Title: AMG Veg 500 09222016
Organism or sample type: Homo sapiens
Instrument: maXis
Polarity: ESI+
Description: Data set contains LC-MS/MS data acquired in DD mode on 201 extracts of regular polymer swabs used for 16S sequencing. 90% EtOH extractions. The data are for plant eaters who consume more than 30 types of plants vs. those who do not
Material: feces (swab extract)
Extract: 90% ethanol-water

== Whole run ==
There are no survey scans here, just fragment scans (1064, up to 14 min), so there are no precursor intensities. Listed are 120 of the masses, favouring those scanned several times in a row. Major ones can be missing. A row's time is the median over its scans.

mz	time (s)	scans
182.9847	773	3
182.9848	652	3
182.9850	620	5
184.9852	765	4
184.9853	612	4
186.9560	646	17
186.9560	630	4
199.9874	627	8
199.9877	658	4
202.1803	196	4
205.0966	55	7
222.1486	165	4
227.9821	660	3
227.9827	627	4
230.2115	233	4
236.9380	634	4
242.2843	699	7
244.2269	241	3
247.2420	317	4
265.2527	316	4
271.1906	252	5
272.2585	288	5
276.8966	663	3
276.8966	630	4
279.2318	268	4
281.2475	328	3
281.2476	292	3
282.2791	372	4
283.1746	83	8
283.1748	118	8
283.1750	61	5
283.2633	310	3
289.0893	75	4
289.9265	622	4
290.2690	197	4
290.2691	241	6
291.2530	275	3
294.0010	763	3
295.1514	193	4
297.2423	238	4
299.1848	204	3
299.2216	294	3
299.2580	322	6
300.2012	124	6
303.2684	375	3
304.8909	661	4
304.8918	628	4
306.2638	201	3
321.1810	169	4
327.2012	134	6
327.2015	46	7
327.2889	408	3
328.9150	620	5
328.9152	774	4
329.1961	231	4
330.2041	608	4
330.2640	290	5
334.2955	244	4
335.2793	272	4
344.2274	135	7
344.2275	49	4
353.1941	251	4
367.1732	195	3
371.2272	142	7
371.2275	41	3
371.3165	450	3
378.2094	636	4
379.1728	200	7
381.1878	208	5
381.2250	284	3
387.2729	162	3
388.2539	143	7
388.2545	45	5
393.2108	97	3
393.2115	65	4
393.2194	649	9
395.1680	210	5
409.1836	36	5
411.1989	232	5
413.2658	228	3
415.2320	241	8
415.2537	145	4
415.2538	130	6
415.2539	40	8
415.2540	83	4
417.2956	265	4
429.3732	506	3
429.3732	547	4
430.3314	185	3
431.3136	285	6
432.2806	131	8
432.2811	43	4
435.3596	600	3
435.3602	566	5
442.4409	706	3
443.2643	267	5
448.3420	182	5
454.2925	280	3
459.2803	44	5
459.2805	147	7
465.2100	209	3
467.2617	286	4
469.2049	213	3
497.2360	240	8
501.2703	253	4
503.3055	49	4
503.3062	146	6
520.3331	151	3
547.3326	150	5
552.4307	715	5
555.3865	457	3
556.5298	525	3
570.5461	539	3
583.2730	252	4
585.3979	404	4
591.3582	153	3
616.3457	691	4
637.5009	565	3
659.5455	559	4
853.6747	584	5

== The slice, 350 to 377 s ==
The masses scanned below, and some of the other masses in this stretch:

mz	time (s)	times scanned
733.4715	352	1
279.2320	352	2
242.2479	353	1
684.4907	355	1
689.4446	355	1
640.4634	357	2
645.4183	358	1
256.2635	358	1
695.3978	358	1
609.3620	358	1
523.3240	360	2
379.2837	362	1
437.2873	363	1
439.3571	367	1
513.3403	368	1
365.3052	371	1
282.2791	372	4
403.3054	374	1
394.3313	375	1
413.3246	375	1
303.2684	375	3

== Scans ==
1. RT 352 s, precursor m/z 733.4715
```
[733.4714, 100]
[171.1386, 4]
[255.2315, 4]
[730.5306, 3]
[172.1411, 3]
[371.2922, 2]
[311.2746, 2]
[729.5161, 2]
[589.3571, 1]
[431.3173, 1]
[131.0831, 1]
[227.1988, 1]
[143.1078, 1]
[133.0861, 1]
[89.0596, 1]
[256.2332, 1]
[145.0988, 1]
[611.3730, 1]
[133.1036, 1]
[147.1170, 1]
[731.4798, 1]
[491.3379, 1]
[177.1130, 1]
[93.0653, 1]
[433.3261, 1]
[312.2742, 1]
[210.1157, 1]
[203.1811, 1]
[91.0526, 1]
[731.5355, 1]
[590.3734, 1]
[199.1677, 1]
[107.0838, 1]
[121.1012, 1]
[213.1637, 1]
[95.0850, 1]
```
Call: Small ions: 133.0861 C6H13O3+, 121.1012 C9H13+, 95.0850 C7H11+, 89.0596 C4H9O2+. Often a marker: 133.0861 (polyethylene glycol unit), 89.0596 (polyethylene glycol unit); isomers are possible.

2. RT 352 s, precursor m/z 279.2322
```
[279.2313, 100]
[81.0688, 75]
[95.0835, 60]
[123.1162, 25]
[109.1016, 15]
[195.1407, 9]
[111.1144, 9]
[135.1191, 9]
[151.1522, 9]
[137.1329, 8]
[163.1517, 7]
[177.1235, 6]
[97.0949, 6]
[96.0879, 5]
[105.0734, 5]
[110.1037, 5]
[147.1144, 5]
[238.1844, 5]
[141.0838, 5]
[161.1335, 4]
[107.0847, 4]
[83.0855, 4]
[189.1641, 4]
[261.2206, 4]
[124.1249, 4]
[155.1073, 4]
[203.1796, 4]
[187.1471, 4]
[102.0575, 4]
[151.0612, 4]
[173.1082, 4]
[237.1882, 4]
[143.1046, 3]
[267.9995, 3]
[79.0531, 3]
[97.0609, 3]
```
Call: The ion is C18H31O2+. This scan alone may not settle the call. Estimated probability 0.97.
Peak formulas, by exact mass:
- 279.2313 C18H31O2+ (precursor)
- 261.2206 C18H29O+ (loss of H2O)
- 123.1162 C9H15+ (loss of C9H16O2)
- 109.1016 C8H13+ (loss of C10H18O2)
- 107.0847 C8H11+ (loss of C10H20O2)
- 83.0855 C6H11+ (loss of C12H20O2)
- 81.0688 C6H9+ (loss of C12H22O2)
- 79.0531 C6H7+

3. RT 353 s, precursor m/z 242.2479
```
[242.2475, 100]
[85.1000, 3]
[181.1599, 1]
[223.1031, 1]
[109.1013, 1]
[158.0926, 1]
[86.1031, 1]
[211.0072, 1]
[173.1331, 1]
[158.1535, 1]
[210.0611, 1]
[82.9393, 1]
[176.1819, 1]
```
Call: Tentative composition C15H32NO+.

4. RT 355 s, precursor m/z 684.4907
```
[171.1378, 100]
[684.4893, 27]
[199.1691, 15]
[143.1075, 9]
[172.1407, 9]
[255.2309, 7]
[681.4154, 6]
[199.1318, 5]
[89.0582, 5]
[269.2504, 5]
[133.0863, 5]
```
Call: Likely formula C34H66O12 ([M+NH4]+, ion C34H70NO12+). This scan alone may not settle the call. Estimated probability 0.71.
Peak formulas, by exact mass:
- 684.4893 C34H70NO12+ (precursor)
- 255.2309 C16H31O2+
- 199.1691 C12H23O2+
- 199.1318 C11H19O3+
- 171.1378 C10H19O2+
- 133.0863 C6H13O3+
Possible structures for C34H66O12 [M+NH4]+ (probability):
- CCCCCCCC(=O)OCCOCCOCCOCCOCCOCCOCCOCCOCCOC(=O)CCCCCCC (29%)
- CCCCC(CC)C(=O)OCCOCCOCCOCCOCCOCCOCCOCCOCCOC(=O)C(CC)CCCC (6%)
- CCCCCCCC(=O)OCCOCCOCCOCCOCCOCCOCCOCCOCCOC(=O)C(CC)CCCC (3%)
- not listed (62%)

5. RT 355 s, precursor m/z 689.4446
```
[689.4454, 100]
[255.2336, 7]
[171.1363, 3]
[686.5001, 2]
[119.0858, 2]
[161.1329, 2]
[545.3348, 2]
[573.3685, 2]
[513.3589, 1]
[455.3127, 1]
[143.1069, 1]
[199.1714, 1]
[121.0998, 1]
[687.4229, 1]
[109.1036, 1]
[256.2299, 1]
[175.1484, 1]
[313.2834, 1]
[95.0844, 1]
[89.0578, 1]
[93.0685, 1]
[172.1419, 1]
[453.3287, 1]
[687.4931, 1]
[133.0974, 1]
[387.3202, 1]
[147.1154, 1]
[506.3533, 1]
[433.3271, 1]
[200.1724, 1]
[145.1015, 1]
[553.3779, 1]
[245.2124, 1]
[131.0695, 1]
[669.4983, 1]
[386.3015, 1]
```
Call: Elutes with scan 4, and together they fit one molecule, C34H66O12, as [M+NH4]+ there and [M+Na]+ here. So this ion is probably C34H66NaO12+.

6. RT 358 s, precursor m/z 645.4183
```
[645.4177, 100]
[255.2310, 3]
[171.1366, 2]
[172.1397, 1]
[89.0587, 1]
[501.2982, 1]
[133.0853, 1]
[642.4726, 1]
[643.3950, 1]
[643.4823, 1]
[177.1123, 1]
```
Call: Tentatively CCCCCCCC(=O)OCCOCCOCCOCCOCCOCCOCCOCCOC(=O)CCCCCCC or a related isomer (C32H62O11, [M+Na]+). Estimated probability 0.50. Likely class: Fatty Acyls.
Peak formulas, by exact mass:
- 645.4177 C32H62NaO11+ (precursor)
- 255.2310 C16H31O2+
- 177.1123 C8H17O4+
- 171.1366 C10H19O2+
- 133.0853 C6H13O3+
- 89.0587 C4H9O2+
Possible structures for C32H62O11 [M+Na]+ (probability):
- CCCCCCCC(=O)OCCOCCOCCOCCOCCOCCOCCOCCOC(=O)CCCCCCC (30%)
- CCCCC(CC)C(=O)OCCOCCOCCOCCOCCOCCOCCOCCOC(=O)C(CC)CCCC (25%)
- CCCCCCCC(=O)OCCOCCOCCOCCOCCOCCOCCOCCOC(=O)C(CC)CCCC (7%)
- not listed (38%)

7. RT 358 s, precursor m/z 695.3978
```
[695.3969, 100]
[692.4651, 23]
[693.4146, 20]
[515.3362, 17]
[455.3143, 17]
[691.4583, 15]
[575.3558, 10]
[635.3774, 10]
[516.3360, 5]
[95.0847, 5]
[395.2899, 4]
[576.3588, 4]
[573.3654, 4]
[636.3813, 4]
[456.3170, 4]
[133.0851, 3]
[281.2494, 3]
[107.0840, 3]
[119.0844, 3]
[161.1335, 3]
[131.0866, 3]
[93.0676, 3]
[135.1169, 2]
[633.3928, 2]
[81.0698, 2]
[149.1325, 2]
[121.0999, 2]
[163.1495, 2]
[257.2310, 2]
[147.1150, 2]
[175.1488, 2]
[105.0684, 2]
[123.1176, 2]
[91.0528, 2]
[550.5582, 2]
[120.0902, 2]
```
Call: Small ions: 149.1325 C11H17+, 135.1169 C10H15+, 121.0999 C9H13+, 119.0844 C9H11+, 95.0847 C7H11+, 81.0698 C6H9+.

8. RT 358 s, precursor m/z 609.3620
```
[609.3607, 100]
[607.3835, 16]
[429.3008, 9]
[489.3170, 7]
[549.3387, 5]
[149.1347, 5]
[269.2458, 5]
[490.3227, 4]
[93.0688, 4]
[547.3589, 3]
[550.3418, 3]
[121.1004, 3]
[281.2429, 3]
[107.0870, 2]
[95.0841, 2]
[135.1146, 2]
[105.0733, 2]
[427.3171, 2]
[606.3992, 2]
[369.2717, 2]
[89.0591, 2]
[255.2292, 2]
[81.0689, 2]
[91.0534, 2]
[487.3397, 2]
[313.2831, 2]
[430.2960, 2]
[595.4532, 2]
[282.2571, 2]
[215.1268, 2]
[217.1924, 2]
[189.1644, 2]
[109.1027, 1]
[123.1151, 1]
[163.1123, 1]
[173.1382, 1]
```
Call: Neutral losses: C2H4O2 to 549.3387. Small ions: 173.1382 C7H17N4O+, 121.1004 C9H13+, 93.0688 C7H9+, 91.0534 C7H7+, 89.0591 C4H9O2+, 81.0689 C6H9+.

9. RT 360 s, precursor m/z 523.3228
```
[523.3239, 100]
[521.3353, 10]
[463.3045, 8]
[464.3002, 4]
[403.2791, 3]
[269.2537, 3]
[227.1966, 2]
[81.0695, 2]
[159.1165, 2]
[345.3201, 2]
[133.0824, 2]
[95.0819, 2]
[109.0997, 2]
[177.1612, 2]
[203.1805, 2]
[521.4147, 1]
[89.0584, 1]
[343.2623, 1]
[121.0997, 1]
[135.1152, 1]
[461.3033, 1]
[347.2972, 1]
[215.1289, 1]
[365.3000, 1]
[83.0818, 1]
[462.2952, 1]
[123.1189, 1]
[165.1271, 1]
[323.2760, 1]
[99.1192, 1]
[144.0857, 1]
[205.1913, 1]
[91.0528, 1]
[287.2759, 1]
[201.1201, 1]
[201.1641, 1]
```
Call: Tentative composition C27H48NaO8+. This scan alone may not settle the call.

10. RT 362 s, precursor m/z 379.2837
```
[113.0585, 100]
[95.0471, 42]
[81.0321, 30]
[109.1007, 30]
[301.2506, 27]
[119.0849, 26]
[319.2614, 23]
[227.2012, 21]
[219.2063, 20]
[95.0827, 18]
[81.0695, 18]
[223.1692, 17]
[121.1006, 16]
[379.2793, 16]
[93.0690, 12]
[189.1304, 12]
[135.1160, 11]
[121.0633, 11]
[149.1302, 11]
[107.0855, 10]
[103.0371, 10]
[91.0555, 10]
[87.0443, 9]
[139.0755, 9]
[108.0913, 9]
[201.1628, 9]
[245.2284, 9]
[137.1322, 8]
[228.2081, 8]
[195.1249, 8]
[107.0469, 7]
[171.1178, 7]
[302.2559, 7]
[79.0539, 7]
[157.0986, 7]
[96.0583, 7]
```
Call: Likely formula C23H38O4 ([M+H]+, ion C23H39O4+). Estimated probability 0.82.
Peak formulas, by exact mass:
- 379.2793 C23H39O4+ (precursor)
- 319.2614 C21H35O2+ (loss of C2H4O2)
- 301.2506 C21H33O+ (loss of C2H6O3)
- 223.1692 C14H23O2+ (loss of C9H16O2)
- 201.1628 C15H21+ (loss of C8H18O4)
- 139.0755 C8H11O2+
- 137.1322 C10H17+
- 135.1160 C10H15+
- 121.1006 C9H13+
- 121.0633 C8H9O+
- 119.0849 C9H11+
- 113.0585 C6H9O2+
- 109.1007 C8H13+
- 107.0855 C8H11+
- 93.0690 C7H9+
- 87.0443 C4H7O2+
- 81.0695 C6H9+
- 79.0539 C6H7+
Possible structures for C23H38O4 [M+H]+ (probability):
- Persenone A, CCCCCC=CCC=CCCCCCC=CC(=O)CC(O)COC(C)=O (51%)
- not listed (49%)

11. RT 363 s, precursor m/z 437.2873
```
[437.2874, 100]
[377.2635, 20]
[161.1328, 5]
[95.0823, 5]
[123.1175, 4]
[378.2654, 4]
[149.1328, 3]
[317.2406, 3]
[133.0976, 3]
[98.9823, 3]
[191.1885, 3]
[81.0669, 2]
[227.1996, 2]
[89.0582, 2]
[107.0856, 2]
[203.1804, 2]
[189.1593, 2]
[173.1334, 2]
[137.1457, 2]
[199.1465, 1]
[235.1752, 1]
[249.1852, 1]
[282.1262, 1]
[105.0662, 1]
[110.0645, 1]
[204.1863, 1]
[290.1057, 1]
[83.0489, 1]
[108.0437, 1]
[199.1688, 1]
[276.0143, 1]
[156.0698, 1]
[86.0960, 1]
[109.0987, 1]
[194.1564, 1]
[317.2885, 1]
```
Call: Tentative composition C23H42NaO6+. Estimated probability 0.87.
Peak formulas, by exact mass:
- 437.2874 C23H42NaO6+ (precursor)
- 377.2635 C21H38NaO4+ (loss of C2H4O2)
- 227.1996 C14H27O2+
- 199.1688 C12H23O2+
- 199.1465 C15H19+
- 149.1328 C11H17+
- 107.0856 C8H11+
- 83.0489 C5H7O+

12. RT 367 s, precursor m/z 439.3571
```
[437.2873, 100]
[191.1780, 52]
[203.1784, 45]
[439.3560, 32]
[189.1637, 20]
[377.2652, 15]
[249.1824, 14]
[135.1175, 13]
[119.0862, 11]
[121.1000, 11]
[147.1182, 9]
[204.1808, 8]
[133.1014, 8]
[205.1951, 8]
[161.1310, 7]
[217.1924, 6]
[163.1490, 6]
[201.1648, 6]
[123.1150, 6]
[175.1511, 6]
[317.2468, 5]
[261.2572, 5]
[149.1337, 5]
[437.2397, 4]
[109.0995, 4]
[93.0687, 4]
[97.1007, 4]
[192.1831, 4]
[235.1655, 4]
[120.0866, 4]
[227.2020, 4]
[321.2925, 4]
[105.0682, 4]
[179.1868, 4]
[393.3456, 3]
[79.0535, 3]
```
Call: Small ions: 161.1310 C12H17+, 121.1000 C9H13+.

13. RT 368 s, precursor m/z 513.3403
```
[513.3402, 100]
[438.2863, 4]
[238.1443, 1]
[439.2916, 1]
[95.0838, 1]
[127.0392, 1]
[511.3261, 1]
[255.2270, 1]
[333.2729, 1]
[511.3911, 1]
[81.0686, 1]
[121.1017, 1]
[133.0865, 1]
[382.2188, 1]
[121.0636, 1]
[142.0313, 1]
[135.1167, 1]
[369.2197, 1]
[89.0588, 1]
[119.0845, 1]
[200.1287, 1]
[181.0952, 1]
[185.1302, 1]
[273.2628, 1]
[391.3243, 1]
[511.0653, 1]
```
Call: Tentative composition C28H49O8+. This scan alone may not settle the call.

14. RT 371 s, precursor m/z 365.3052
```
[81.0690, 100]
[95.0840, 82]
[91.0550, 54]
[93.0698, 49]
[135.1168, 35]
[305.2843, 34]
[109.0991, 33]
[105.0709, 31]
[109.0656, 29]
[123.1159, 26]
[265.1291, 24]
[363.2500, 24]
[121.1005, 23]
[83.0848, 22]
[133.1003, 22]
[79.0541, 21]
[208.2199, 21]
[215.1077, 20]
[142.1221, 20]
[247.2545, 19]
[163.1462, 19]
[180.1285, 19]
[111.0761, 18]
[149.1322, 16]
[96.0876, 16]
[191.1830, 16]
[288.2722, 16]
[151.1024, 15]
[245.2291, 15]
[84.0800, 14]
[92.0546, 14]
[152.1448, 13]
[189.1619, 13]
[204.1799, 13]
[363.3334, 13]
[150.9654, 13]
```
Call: Neutral losses: C2H4O2 to 305.2843. Small ions: 149.1322 C11H17+, 142.1221 C8H16NO+, 135.1168 C10H15+, 133.1003 C10H13+, 123.1159 C9H15+, 121.1005 C9H13+, 93.0698 C7H9+, 84.0800 C5H10N+, 83.0848 C6H11+, 81.0690 C6H9+, 79.0541 C6H7+.

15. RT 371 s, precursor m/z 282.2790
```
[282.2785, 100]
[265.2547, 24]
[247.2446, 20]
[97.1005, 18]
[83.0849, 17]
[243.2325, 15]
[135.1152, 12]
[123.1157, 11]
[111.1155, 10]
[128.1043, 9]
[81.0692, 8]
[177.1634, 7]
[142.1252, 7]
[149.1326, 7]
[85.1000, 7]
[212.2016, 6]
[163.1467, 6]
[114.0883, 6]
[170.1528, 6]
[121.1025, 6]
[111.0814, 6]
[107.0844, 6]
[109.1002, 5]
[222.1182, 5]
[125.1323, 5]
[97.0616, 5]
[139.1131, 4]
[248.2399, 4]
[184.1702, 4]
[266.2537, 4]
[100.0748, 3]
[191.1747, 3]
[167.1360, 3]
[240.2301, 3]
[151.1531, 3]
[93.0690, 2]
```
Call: The ion is C18H36NO+.

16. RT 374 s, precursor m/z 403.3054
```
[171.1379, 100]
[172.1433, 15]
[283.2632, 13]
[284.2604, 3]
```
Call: Formula candidates: C22H43O6+ 0.47. Small ions: 171.1379 C10H19O2+.

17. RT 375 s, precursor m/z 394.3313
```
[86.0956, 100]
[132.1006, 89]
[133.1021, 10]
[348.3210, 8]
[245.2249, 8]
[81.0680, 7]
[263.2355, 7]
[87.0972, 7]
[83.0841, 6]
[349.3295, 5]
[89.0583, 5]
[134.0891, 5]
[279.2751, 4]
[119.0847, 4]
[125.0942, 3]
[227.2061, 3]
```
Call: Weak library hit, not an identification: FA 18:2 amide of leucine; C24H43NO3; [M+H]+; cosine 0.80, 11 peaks. Formula candidates: C24H44NO3+ 0.85. If right, neutral C24H43NO3, [M+H]+. Assuming C24H44NO3+: fragments: 263.2355 C18H31O+, 245.2249 C18H29+, 132.1006 C6H14NO2+, 119.0847 C9H11+, 86.0956 C5H12N+.

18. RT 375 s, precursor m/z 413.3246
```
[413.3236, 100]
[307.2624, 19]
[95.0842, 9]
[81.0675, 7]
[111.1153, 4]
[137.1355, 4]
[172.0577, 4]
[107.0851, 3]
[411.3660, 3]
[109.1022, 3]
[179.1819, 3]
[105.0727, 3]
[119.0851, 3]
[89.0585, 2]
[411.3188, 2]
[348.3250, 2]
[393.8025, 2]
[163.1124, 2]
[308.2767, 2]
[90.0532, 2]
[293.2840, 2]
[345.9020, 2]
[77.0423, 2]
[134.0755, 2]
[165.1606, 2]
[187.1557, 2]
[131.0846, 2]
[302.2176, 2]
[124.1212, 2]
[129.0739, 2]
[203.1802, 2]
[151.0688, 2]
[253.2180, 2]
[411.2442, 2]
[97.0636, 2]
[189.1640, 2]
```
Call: Small ions: 131.0846 C10H11+, 119.0851 C9H11+, 107.0851 C8H11+, 89.0585 C4H9O2+.

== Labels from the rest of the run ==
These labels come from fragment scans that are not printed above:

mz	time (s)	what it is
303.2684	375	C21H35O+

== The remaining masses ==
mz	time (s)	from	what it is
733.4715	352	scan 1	not assigned
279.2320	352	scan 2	probably C18H31O2+
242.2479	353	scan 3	tentatively C15H32NO+
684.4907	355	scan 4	probably C34H66O12 [M+NH4]+
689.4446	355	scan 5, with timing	probably [M+Na]+ of the molecule that gives 684.4907 (C34H66O12)
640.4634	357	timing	probably [M+NH4]+ of the molecule that gives 645.4183 (C32H62O11), usually a lab contaminant
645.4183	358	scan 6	tentatively CCCCCCCC(=O)OCCOCCOCCOCCOCCOCCOCCOCCOC(=O)CCCCCCC or an isomer, C32H62O11 [M+Na]+, usually a lab contaminant
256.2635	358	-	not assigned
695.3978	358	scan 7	not assigned
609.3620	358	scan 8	not assigned
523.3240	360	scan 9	tentatively C27H48NaO8+
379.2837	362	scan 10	probably C23H38O4 [M+H]+
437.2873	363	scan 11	tentatively C23H42NaO6+
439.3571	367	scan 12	not assigned
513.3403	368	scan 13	tentatively C28H49O8+
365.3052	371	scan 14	not assigned
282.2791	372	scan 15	probably C18H36NO+
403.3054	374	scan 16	not assigned
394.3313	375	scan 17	not assigned
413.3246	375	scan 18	not assigned

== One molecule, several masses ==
- At 355 s, 2 masses probably come from one molecule, C34H66O12: 684.4907 [M+NH4]+ and 689.4446 [M+Na]+.
- At 358 s, 2 masses probably come from one molecule, tentatively CCCCCCCC(=O)OCCOCCOCCOCCOCCOCCOCCOCCOC(=O)CCCCCCC or an isomer (C32H62O11), usually a lab contaminant: 645.4183 [M+Na]+ and 640.4634 [M+NH4]+.